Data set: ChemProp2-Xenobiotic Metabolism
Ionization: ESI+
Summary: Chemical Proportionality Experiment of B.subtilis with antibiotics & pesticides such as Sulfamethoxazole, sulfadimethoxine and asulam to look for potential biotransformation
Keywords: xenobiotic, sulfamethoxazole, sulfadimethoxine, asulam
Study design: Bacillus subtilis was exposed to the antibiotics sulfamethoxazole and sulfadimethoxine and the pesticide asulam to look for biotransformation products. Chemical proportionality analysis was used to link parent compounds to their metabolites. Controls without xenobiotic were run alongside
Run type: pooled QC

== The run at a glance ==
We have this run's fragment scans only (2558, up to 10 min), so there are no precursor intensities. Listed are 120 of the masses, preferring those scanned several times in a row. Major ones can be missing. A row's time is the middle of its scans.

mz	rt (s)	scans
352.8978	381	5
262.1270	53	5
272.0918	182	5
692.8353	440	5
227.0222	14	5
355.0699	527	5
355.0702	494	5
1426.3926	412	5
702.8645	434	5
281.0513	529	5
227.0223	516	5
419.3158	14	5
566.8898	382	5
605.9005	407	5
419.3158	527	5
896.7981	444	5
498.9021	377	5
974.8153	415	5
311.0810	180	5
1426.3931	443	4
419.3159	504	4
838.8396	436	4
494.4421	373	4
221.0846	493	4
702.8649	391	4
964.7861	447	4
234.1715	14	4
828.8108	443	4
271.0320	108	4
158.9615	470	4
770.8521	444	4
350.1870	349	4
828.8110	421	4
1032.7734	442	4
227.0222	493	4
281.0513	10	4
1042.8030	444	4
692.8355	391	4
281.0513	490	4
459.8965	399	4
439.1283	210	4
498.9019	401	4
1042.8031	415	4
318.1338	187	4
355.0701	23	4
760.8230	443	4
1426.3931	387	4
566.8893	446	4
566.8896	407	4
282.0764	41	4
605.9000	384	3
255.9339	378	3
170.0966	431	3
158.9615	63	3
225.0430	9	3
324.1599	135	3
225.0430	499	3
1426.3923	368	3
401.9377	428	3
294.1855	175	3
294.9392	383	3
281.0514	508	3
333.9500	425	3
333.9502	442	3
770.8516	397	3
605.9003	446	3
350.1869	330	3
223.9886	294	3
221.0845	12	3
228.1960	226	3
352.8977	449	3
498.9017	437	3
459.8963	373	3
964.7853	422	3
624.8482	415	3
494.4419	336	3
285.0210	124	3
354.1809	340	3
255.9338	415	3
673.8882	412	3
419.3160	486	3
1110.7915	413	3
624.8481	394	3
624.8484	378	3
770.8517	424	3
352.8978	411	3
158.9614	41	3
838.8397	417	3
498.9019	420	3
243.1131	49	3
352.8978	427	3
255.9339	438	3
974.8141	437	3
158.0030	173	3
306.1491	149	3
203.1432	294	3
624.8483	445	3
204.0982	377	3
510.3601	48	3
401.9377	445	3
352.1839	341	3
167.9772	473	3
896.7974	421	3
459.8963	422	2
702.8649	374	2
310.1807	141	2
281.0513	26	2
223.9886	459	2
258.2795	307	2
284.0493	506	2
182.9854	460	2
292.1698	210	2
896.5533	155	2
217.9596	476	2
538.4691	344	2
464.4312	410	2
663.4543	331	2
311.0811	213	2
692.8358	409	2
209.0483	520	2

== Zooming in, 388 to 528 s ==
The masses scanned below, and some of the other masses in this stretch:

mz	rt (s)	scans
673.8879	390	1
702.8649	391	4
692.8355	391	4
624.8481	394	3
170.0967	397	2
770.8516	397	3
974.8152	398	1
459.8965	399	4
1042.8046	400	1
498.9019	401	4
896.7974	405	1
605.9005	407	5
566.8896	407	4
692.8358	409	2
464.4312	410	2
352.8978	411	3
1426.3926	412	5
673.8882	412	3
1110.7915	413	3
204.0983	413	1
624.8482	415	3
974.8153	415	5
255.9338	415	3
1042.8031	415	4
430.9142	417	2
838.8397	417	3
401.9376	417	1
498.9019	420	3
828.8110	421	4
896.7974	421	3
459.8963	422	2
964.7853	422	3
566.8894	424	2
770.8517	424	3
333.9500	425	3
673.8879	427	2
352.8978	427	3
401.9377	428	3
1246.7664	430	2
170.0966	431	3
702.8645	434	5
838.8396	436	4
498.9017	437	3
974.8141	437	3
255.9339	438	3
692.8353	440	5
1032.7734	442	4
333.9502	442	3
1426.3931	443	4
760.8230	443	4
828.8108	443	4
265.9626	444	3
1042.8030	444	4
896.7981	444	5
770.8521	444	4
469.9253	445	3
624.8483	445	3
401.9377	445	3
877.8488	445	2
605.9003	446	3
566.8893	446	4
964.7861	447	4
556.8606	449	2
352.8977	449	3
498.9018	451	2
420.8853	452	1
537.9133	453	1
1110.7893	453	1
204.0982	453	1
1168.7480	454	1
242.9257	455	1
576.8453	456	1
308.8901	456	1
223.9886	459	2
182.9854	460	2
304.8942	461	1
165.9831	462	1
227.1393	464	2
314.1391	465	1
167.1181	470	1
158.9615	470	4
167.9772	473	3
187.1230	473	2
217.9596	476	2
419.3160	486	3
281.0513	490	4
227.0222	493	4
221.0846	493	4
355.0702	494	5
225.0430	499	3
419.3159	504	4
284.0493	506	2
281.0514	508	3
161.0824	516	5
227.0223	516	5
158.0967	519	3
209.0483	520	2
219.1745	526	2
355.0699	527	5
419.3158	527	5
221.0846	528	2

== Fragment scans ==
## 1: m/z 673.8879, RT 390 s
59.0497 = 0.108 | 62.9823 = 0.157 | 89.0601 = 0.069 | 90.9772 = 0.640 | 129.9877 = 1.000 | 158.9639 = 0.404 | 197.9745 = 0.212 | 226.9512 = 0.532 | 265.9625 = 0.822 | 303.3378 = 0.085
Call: Likely inorganic or metal-containing ion. Confidence 0.80.

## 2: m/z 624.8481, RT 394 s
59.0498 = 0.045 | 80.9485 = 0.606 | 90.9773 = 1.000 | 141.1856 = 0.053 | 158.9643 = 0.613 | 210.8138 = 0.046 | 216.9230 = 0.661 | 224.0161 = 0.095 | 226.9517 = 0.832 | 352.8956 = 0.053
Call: Likely inorganic or metal-containing ion. Confidence 0.80.

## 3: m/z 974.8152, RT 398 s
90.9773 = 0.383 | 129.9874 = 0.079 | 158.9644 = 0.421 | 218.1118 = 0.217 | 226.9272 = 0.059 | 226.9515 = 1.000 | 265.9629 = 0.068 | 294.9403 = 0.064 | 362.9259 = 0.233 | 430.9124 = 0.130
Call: Likely salt cluster ion. Confidence 0.88.

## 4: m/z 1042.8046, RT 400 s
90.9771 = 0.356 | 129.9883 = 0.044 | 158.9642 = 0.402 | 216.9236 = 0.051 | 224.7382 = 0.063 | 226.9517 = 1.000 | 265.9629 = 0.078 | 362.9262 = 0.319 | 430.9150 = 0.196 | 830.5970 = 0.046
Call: Likely salt cluster ion. Confidence 0.90.

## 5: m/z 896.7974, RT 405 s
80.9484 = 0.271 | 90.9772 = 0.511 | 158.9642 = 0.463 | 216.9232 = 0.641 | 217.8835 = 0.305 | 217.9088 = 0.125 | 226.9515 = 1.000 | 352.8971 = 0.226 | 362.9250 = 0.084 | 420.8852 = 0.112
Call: Probably not a sample metabolite as such: salt cluster ion, C12H12O24ClNa14+. Confidence 0.86.

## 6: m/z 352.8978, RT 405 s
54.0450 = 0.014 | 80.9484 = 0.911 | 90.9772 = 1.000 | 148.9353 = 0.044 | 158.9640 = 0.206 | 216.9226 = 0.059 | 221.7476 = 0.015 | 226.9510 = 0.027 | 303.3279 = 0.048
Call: Likely inorganic or metal-containing ion. Confidence 0.80.

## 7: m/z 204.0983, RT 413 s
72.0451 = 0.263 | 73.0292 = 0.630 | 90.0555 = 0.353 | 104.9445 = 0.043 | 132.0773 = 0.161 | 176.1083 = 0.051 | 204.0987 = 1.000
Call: Best ion formula, uncertain: C7H14N3O4+. Confidence 0.82.
Fragment ions:
  72.0451 = C3H6NO+
  73.0292 = C3H5O2+
  90.0555 = C3H8NO2+
  132.0773 = C4H10N3O2+ loss of C3H4O2
  204.0987 = C7H14N3O4+ precursor

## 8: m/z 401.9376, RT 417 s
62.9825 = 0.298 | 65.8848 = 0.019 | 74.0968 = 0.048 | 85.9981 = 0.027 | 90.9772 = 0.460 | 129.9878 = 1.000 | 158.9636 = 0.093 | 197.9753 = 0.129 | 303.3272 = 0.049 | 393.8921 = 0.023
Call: Likely inorganic or metal-containing ion. Confidence 0.80.

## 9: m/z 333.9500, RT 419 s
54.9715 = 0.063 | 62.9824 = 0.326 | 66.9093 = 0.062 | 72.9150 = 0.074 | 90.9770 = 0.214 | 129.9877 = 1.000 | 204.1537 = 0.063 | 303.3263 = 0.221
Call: Likely inorganic or metal-containing ion. Confidence 0.80.

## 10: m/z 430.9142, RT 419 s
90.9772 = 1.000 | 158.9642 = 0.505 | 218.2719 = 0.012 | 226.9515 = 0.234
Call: Likely salt cluster ion. Confidence 0.84.

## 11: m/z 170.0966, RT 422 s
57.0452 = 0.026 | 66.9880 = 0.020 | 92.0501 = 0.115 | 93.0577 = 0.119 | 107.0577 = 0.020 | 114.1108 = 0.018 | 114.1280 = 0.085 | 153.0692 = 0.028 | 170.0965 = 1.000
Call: Ion formula C12H12N+; adduct and structure open. Confidence 0.98. Class: Benzene and substituted derivatives. This scan alone may not settle the call.
Fragment ions:
  92.0501 = C6H6N+ loss of C6H6
  93.0577 = C6H7N+•
  153.0692 = C12H9+ loss of NH3
  170.0965 = C12H12N+ precursor

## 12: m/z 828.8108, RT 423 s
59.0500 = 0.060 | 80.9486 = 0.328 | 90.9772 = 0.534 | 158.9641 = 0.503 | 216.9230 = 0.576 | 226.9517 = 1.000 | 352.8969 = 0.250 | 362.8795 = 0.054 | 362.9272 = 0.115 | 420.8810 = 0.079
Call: Probably not a sample metabolite as such: salt cluster ion, C11H11O22ClNa13+. Confidence 0.81.

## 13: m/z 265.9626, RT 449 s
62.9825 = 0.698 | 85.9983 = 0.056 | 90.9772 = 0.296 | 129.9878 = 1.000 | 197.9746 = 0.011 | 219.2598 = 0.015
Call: Likely inorganic or metal-containing ion. Confidence 0.80.

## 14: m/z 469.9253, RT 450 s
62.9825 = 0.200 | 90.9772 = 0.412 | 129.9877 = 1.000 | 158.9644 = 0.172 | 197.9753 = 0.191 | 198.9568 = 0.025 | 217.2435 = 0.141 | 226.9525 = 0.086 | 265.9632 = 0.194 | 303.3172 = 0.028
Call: Likely inorganic or metal-containing ion. Confidence 0.80.

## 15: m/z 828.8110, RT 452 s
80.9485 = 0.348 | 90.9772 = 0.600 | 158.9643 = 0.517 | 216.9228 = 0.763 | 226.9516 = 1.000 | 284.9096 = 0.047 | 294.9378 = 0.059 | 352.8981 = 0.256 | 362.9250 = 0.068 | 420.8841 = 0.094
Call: Probably not a sample metabolite as such: salt cluster ion, C11H11O22ClNa13+. Confidence 0.81.

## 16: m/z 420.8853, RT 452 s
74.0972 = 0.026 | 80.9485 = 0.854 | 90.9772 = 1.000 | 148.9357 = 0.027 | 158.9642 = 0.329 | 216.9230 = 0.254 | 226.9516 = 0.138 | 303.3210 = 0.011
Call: Likely inorganic or metal-containing ion. Confidence 0.80.

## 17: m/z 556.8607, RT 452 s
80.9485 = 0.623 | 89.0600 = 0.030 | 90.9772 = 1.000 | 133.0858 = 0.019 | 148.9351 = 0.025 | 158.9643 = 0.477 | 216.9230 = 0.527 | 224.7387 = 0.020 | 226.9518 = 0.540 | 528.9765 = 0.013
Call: Likely inorganic or metal-containing ion. Confidence 0.80.

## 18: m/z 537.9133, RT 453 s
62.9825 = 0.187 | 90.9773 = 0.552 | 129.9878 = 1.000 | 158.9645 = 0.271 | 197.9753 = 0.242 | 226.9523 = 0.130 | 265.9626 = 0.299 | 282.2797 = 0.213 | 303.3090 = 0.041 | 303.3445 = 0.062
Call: Likely inorganic or metal-containing ion. Confidence 0.80.

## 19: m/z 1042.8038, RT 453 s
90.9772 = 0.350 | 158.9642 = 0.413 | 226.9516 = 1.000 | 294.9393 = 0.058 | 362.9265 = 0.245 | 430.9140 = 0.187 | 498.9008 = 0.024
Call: Likely salt cluster ion. Confidence 0.90.

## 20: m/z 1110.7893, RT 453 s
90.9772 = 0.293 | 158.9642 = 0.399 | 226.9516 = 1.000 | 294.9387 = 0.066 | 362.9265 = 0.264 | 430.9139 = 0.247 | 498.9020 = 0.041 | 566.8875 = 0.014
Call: Likely salt cluster ion. Confidence 0.89.

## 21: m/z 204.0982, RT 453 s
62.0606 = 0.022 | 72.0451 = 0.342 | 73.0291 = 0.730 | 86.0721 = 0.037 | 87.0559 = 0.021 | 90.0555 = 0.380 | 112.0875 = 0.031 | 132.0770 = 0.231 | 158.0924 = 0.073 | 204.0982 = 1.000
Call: Best ion formula, uncertain: C7H14N3O4+. Confidence 0.82.
Fragment ions:
  72.0451 = C3H6NO+
  73.0291 = C3H5O2+
  86.0721 = C3H8N3+
  90.0555 = C3H8NO2+
  112.0875 = C5H10N3+ loss of C2H4O4
  132.0770 = C4H10N3O2+ loss of C3H4O2
  158.0924 = C6H12N3O2+ loss of CH2O2
  204.0982 = C7H14N3O4+ precursor

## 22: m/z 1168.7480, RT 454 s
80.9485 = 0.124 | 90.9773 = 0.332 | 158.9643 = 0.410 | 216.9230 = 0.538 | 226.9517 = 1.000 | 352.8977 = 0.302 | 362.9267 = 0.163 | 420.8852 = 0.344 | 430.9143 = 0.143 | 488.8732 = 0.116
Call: Probably not a sample metabolite as such: salt cluster ion, C16O16ClF24Na10+. Confidence 0.55.

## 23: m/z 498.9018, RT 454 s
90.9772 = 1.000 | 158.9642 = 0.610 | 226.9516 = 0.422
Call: Likely salt cluster ion. Confidence 0.96.

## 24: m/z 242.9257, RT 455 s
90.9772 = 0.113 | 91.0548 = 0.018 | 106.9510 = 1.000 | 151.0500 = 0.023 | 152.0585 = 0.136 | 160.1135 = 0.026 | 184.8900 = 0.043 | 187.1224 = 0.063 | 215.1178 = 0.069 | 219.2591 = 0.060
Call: Probably not a sample metabolite as such: salt cluster ion, C3HO4F3Na2K+. Confidence 0.96.

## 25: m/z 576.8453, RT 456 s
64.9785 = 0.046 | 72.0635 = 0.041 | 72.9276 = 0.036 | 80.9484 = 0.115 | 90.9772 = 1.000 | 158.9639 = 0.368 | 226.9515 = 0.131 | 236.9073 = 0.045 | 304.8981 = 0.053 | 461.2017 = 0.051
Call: Likely inorganic or metal-containing ion. Confidence 0.80.

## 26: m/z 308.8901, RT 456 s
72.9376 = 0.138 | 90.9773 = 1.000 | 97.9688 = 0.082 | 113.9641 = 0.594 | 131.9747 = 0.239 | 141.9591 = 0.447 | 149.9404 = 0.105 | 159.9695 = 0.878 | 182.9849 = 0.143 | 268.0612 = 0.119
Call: Likely inorganic or metal-containing ion. Confidence 0.80.

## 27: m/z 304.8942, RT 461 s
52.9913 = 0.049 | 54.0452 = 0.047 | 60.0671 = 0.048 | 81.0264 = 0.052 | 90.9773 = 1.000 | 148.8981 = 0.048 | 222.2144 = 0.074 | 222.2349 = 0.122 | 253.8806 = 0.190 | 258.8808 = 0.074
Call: Likely inorganic or metal-containing ion. Confidence 0.80.

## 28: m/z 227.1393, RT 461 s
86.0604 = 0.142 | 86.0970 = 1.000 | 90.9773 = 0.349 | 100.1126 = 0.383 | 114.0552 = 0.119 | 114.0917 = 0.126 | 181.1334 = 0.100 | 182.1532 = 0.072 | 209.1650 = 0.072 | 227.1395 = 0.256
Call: Likely formula C11H18N2O3 ([M+H]+, ion C11H19N2O3+). Confidence 0.79. Class: Carboxylic acids and derivatives.
Chance of each structure for C11H18N2O3 [M+H]+:
  cyclo(L-Leu-L-4-Hyp), CC(C)CC1NC(=O)C2CC(O)CN2C1=O: 15%
  CC(C)CC1NC(=O)C2C(O)CCN2C1=O: 11%
  CCC(C)C1NC(=O)C2CC(O)CN2C1=O: 6%
  CCC(C)C1NC(=O)C2C(O)CCN2C1=O: 4%
  CC(C)CC1N=C(O)C2CCC(O)N2C1=O: 3%
  not listed: 61%
Fragment ions:
  86.0604 = C4H8NO+
  86.0970 = C5H12N+
  100.1126 = C6H14N+
  114.0552 = C5H8NO2+
  114.0917 = C6H12NO+
  181.1334 = C10H17N2O+ loss of CH2O2
  227.1395 = C11H19N2O3+ precursor

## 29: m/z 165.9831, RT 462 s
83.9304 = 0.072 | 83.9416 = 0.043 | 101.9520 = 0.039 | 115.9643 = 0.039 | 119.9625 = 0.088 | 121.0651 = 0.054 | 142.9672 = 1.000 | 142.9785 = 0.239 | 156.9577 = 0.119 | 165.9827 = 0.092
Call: Likely inorganic or metal-containing ion. Confidence 0.80.

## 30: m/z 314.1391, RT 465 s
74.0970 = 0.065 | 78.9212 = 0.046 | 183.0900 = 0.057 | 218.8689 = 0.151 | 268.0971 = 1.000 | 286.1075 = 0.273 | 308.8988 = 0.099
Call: [M+H]+ of C18H19NO4; best candidate, uncertain: Coumarin 314, CCOC(=O)c1cc2cc3c4c(c2oc1=O)CCCN4CCC3. Confidence 0.66. Class: Coumarins and derivatives.
Chance of each structure for C18H19NO4 [M+H]+:
  Coumarin 314, CCOC(=O)c1cc2cc3c4c(c2oc1=O)CCCN4CCC3: 66%
  not listed: 34%
Fragment ions:
  74.0970 = C4H12N+
  268.0971 = C16H14NO3+ loss of C2H6O
  286.1075 = C16H16NO4+ loss of C2H4

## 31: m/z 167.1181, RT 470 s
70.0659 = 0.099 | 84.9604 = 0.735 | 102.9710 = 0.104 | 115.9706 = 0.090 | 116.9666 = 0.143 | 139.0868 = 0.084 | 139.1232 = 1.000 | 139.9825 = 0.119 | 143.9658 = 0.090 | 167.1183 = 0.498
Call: Best ion formula, uncertain: C9H15N2O+.

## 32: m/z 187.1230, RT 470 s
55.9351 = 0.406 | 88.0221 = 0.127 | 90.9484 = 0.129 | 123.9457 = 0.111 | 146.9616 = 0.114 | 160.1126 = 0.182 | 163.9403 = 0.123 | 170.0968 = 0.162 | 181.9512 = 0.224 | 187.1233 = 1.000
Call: Ion formula C12H15N2+; adduct and structure open. This scan alone may not settle the call.

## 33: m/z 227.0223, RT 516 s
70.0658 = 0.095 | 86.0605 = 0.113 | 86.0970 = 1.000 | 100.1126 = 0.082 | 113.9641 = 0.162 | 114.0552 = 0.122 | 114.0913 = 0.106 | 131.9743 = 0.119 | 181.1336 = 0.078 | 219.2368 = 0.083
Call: Likely inorganic or metal-containing ion. This scan alone may not settle the call. Confidence 0.78.

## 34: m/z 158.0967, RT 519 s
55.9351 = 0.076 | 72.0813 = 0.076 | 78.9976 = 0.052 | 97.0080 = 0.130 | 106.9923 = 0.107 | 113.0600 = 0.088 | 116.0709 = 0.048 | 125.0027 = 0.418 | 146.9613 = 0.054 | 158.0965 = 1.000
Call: Unassigned.

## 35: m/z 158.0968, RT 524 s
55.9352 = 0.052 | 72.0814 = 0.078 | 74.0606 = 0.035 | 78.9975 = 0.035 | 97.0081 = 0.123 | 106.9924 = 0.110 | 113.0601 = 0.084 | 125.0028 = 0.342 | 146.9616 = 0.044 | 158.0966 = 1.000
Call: Unknown.

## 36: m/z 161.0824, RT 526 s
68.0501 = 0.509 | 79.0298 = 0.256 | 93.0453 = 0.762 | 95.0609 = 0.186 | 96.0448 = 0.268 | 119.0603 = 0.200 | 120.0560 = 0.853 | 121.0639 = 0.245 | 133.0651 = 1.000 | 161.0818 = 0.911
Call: Ion formula C8H9N4+; adduct and structure open. Confidence 1.00.
Fragment ions:
  68.0501 = C4H6N+ loss of C4H3N3
  79.0298 = C4H3N2+ loss of C4H6N2
  93.0453 = C5H5N2+ loss of C3H4N2
  95.0609 = C5H7N2+ loss of C3H2N2
  119.0603 = C7H7N2+ loss of CH2N2
  120.0560 = C6H6N3+ loss of C2H3N
  121.0639 = C6H7N3+•
  161.0818 = C8H9N4+ precursor

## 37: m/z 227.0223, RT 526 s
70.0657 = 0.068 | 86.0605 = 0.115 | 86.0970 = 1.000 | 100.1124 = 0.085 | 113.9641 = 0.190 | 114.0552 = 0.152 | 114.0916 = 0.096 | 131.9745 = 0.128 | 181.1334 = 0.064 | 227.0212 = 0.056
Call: Likely inorganic or metal-containing ion. This scan alone may not settle the call. Confidence 0.78.

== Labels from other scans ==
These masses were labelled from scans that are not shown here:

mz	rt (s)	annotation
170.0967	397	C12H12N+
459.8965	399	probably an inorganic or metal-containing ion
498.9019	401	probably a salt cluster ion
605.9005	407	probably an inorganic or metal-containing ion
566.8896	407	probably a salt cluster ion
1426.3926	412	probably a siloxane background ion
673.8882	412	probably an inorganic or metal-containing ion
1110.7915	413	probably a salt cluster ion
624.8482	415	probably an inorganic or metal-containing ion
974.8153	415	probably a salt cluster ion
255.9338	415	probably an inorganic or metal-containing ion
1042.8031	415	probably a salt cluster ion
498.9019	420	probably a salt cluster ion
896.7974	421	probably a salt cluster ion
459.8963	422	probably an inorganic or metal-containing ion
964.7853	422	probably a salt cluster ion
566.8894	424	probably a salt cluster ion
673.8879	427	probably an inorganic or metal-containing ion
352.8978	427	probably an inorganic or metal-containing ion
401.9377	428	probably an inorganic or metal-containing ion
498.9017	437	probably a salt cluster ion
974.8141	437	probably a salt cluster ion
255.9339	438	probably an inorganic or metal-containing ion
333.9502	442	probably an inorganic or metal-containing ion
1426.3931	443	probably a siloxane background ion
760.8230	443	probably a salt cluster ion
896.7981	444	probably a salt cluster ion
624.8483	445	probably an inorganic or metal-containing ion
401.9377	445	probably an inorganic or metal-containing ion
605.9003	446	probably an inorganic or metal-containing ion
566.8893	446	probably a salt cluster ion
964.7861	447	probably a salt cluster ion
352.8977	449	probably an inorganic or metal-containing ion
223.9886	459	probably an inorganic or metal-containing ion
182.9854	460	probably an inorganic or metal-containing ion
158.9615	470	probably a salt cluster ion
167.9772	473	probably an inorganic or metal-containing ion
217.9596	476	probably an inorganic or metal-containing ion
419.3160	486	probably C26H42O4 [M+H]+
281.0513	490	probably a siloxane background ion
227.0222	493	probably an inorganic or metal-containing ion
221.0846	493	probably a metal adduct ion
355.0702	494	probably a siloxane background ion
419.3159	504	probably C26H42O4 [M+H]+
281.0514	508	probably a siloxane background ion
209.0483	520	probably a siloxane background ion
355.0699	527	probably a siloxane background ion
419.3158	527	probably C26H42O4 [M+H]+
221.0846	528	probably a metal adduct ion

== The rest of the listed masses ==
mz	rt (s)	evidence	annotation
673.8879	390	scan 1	probably an inorganic or metal-containing ion
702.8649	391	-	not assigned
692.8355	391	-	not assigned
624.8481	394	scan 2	probably an inorganic or metal-containing ion
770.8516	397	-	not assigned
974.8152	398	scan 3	probably a salt cluster ion
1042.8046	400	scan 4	probably a salt cluster ion
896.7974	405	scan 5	probably a salt cluster ion
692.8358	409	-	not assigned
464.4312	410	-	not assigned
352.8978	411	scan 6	probably an inorganic or metal-containing ion
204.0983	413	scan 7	tentatively C7H14N3O4+
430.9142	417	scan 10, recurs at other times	probably a salt cluster ion (perhaps background, or a peak's tail)
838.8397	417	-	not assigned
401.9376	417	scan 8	probably an inorganic or metal-containing ion
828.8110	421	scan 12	probably a salt cluster ion
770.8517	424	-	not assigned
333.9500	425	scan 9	probably an inorganic or metal-containing ion
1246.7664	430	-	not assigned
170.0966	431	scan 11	probably C12H12N+
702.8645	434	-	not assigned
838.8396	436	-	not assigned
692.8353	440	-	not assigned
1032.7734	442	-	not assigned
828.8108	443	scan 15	probably a salt cluster ion
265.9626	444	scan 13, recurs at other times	probably an inorganic or metal-containing ion (perhaps background, or a peak's tail)
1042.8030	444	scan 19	probably a salt cluster ion
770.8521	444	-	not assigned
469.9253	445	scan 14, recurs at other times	probably an inorganic or metal-containing ion (perhaps background, or a peak's tail)
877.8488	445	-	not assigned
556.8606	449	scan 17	probably an inorganic or metal-containing ion
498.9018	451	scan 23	probably a salt cluster ion
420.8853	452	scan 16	probably an inorganic or metal-containing ion
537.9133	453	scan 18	probably an inorganic or metal-containing ion
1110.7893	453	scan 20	probably a salt cluster ion
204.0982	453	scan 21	tentatively C7H14N3O4+
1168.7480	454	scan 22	probably a salt cluster ion
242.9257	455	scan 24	probably a salt cluster ion
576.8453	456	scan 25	probably an inorganic or metal-containing ion
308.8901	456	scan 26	probably an inorganic or metal-containing ion
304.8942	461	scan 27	probably an inorganic or metal-containing ion
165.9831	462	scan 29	probably an inorganic or metal-containing ion
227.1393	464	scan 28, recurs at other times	probably C11H18N2O3 [M+H]+ (perhaps background, or a peak's tail)
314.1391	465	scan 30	tentatively Coumarin 314, C18H19NO4 [M+H]+, usually a lab contaminant
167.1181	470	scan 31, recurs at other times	tentatively C9H15N2O+ (perhaps background, or a peak's tail)
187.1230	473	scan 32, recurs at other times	probably C12H15N2+ (perhaps background, or a peak's tail)
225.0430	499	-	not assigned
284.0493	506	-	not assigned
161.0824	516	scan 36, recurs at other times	C8H9N4+ (perhaps background, or a peak's tail)
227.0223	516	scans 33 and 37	probably an inorganic or metal-containing ion
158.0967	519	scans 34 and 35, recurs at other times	not assigned (perhaps background, or a peak's tail)
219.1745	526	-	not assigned